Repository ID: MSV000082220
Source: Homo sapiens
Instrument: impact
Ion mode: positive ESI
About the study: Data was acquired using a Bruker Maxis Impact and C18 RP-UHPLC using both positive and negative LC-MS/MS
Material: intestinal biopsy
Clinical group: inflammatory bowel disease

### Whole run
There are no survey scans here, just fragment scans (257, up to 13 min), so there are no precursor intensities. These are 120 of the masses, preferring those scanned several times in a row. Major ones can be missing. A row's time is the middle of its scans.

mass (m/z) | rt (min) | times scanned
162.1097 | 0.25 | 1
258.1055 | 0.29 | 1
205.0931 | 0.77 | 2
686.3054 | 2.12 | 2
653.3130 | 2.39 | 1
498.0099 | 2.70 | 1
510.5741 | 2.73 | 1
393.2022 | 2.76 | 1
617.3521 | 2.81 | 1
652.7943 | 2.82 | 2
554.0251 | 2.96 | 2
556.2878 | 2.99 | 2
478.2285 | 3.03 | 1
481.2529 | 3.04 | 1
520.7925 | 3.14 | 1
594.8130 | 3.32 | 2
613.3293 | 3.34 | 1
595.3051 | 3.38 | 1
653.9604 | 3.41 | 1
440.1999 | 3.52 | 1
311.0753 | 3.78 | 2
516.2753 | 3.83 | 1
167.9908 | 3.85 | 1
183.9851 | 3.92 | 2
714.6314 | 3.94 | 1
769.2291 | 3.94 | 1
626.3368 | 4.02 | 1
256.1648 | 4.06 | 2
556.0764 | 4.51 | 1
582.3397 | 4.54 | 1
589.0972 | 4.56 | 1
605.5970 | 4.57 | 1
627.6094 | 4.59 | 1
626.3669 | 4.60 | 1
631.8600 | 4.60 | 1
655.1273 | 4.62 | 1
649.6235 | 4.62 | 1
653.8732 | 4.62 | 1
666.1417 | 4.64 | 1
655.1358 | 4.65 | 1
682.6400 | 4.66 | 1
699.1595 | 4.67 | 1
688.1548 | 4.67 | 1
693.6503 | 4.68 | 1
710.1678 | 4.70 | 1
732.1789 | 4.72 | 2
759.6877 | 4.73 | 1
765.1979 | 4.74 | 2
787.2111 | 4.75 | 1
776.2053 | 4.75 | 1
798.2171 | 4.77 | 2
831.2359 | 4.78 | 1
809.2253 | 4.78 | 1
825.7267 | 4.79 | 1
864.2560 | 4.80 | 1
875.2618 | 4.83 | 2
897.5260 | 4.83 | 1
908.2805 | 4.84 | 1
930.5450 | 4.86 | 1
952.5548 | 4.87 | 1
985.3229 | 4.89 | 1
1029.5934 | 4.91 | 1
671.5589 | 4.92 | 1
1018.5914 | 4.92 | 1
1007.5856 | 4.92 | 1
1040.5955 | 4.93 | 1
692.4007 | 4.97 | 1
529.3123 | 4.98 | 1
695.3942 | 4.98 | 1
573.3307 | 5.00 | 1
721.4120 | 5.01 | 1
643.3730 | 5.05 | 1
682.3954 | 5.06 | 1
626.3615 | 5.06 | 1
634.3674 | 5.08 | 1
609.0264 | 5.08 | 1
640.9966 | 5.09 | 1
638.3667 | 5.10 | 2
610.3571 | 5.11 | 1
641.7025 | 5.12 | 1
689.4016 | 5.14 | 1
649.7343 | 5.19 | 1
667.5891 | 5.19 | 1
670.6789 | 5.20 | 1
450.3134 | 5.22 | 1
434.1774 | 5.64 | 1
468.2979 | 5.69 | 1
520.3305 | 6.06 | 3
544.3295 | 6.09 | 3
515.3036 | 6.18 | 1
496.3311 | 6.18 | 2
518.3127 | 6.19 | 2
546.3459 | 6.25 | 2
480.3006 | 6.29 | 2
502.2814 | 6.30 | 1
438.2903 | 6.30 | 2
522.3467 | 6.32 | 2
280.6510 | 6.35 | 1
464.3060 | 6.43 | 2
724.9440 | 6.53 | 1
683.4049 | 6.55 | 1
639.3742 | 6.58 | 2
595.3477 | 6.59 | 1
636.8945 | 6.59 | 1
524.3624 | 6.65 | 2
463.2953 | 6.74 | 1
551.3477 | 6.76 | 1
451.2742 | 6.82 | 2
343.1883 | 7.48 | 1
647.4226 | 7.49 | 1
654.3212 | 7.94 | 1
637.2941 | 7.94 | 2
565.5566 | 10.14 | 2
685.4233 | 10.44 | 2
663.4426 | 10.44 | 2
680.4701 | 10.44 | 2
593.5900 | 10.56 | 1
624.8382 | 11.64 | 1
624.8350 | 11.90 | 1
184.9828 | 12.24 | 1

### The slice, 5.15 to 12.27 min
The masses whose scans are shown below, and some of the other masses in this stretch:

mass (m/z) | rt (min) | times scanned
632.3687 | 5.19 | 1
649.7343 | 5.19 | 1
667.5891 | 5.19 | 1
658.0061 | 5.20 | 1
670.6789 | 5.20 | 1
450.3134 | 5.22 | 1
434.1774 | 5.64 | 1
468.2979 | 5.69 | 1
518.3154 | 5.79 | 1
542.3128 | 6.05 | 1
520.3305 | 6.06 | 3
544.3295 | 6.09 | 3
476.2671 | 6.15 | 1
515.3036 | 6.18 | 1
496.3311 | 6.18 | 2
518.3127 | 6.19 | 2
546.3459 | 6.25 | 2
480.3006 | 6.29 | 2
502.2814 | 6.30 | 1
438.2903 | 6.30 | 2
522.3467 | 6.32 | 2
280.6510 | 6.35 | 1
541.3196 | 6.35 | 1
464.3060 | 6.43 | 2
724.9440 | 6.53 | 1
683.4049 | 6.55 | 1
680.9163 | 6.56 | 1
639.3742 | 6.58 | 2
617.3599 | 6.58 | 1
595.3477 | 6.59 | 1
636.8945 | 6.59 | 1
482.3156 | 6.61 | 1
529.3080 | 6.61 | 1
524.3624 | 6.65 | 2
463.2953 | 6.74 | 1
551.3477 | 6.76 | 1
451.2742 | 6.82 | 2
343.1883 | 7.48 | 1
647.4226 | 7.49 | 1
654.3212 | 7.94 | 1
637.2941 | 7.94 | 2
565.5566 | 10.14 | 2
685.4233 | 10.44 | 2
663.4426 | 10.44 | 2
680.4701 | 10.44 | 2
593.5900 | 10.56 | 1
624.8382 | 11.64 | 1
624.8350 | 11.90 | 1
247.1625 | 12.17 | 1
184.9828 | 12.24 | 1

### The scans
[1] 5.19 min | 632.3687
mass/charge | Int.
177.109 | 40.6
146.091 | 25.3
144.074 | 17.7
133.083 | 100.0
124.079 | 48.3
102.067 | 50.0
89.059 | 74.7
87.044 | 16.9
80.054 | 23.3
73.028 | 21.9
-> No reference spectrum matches. No confident formula. By mass alone: 89.059 C4H9O2+, 87.044 C4H7O2+, 73.028 C3H5O2+.

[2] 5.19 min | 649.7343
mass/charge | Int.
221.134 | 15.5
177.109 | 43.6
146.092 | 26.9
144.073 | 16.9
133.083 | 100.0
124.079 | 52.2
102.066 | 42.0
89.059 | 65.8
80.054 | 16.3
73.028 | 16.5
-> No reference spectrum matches. No confident formula. By mass alone: 89.059 C4H9O2+, 73.028 C3H5O2+.

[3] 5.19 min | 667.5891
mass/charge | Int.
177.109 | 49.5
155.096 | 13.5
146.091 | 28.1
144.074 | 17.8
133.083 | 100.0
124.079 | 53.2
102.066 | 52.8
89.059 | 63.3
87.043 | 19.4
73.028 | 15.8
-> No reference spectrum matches. No confident formula. By mass alone: 89.059 C4H9O2+, 87.043 C4H7O2+, 73.028 C3H5O2+.

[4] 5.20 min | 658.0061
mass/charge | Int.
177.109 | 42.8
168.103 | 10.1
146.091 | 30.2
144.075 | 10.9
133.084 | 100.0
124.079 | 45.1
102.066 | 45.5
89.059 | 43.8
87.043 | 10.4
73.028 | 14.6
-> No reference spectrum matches. No confident formula. By mass alone: 89.059 C4H9O2+, 87.043 C4H7O2+, 73.028 C3H5O2+.

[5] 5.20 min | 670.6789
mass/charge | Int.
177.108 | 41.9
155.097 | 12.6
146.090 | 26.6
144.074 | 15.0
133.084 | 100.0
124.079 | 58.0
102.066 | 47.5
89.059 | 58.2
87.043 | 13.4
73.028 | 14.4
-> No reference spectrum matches. No confident formula. By mass alone: 89.059 C4H9O2+, 87.043 C4H7O2+, 73.028 C3H5O2+.

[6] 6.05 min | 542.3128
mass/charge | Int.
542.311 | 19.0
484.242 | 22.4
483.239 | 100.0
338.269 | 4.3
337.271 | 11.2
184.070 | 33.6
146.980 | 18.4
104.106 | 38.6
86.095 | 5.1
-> Composition C26H50NNaO7P+; not identified further.

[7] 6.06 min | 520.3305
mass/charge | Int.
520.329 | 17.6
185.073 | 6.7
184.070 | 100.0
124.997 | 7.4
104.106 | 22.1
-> Tentative composition C26H49NO7P+. What was isolated is the M+2 isotope of that ion.

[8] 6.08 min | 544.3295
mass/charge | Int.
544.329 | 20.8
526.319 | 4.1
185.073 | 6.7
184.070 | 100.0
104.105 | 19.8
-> Tentative composition C28H49NO7P+. What was isolated is the M+2 isotope of that ion.

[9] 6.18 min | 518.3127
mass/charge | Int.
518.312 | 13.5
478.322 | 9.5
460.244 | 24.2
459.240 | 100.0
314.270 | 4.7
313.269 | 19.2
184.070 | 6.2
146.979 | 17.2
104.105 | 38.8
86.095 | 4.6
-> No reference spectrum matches. No confident formula. Neutral losses: C3H9N to 459.240. By mass alone: 104.105 C5H14NO+.

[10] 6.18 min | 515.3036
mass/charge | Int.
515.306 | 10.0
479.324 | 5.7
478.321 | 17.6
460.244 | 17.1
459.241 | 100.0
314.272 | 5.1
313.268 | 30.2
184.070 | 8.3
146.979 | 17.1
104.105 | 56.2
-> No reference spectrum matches. No confident formula. Neutral losses: C4H8 to 459.241. By mass alone: 104.105 C5H14NO+.

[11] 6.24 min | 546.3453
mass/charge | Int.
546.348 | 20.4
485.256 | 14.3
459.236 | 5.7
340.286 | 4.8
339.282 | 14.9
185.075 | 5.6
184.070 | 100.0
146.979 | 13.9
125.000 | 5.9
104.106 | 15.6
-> Tentative composition C28H51NO7P+. What was isolated is the M+2 isotope of that ion.

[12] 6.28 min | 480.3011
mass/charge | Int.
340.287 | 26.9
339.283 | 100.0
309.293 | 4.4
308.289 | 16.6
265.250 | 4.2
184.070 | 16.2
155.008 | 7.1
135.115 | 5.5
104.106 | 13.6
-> Composition C23H47NO7P+; not identified further. Estimated probability 1.00. Likely class: Glycerophospholipids.
Assigned peaks:
265.250 C18H33O+
135.115 C10H15+
104.106 C5H14NO+

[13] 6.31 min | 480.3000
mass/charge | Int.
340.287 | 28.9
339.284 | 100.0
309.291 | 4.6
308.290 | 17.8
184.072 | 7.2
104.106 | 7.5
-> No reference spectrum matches. No confident formula. Neutral losses: C2H8NO4P to 339.284. By mass alone: 104.106 C5H14NO+.

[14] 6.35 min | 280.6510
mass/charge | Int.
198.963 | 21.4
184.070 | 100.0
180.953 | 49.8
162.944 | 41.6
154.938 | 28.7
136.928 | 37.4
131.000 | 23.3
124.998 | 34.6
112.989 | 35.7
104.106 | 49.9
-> Reads as inorganic or metal-containing ion. A better scan would help confirm this. Estimated probability 0.52.

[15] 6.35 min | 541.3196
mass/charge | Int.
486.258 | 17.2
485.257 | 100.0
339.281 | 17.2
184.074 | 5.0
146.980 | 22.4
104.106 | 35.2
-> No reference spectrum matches. No confident formula. Neutral losses: C4H8 to 485.257. By mass alone: 104.106 C5H14NO+.

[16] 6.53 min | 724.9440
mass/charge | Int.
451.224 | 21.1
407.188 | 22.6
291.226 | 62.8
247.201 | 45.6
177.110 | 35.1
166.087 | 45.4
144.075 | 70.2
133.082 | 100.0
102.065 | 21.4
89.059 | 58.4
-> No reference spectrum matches. No confident formula. By mass alone: 89.059 C4H9O2+.

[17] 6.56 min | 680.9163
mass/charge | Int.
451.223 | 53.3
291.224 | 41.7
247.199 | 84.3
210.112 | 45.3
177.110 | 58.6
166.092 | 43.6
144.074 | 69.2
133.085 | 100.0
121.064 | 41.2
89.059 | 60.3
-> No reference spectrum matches. No confident formula. By mass alone: 89.059 C4H9O2+.

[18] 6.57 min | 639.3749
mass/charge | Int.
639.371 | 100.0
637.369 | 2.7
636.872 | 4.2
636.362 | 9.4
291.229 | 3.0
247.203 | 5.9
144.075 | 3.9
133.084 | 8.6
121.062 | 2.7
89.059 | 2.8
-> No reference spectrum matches. No confident formula. By mass alone: 89.059 C4H9O2+.

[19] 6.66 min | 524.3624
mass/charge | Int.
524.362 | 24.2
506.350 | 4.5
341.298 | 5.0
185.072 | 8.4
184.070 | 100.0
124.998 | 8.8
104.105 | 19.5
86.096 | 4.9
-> Composition C26H55NO7P+; not identified further.

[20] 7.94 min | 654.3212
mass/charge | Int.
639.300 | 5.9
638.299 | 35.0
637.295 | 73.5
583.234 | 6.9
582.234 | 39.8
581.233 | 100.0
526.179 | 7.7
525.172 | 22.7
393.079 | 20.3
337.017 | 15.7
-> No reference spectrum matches. Candidate ion formulas, none certain: C34H49NNaO10+ 0.29; C35H48N3O7S+ 0.10; C36H48NO10+ 0.10. Neutral losses: NH3 to 637.295.

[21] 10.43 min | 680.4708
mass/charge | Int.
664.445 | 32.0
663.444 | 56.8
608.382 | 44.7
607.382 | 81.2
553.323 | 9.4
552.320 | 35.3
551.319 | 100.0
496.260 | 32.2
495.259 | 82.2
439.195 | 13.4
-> Tentative composition C42H67NO4P+.

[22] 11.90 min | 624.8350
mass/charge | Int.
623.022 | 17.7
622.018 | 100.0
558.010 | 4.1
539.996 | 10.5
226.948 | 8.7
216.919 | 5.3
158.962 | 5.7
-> Reads as inorganic or metal-containing ion. Estimated probability 0.80.

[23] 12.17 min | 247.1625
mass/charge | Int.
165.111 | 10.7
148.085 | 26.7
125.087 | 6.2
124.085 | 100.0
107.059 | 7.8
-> Tentative composition C12H19N6+. Estimated probability 0.74.
Assigned peaks:
107.059 C6H7N2+

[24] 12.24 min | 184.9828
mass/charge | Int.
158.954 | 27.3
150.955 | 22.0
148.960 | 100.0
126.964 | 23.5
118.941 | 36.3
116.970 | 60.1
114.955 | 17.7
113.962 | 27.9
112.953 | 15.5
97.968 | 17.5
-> Reads as inorganic or metal-containing ion. Estimated probability 0.80.

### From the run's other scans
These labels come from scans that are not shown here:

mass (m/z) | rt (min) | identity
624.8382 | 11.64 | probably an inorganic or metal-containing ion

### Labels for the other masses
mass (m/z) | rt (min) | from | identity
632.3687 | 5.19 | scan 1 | unknown
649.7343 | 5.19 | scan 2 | unknown
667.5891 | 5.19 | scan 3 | unknown
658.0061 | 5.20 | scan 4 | unknown
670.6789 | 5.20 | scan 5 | unknown
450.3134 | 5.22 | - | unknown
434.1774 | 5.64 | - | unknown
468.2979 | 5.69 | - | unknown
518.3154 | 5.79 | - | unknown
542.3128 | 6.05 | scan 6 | probably C26H50NNaO7P+
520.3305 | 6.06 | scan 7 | perhaps an isotope peak of C26H49NO7P+
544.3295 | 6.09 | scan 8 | perhaps an isotope peak of C28H49NO7P+
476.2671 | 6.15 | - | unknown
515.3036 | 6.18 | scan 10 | unknown
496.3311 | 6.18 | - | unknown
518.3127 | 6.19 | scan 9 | unknown
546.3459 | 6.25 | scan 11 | perhaps an isotope peak of C28H51NO7P+
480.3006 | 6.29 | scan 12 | C23H47NO7P+
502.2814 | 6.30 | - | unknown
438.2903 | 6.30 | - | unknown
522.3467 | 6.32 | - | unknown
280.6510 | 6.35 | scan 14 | probably an inorganic or metal-containing ion
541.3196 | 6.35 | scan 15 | unknown
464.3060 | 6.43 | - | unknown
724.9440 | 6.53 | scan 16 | unknown
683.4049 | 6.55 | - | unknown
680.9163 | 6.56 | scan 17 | unknown
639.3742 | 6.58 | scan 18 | unknown
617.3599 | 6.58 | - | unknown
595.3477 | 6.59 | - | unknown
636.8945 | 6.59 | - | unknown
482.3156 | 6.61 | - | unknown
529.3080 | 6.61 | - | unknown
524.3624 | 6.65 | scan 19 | probably C26H55NO7P+
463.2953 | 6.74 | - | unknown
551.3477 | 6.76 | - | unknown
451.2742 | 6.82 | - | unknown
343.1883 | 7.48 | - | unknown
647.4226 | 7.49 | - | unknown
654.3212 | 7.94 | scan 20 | unknown
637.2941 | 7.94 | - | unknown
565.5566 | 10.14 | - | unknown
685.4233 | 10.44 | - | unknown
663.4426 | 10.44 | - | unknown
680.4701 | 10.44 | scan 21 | tentatively C42H67NO4P+
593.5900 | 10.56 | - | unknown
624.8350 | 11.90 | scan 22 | probably an inorganic or metal-containing ion
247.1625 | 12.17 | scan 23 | tentatively C12H19N6+
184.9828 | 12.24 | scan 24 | probably an inorganic or metal-containing ion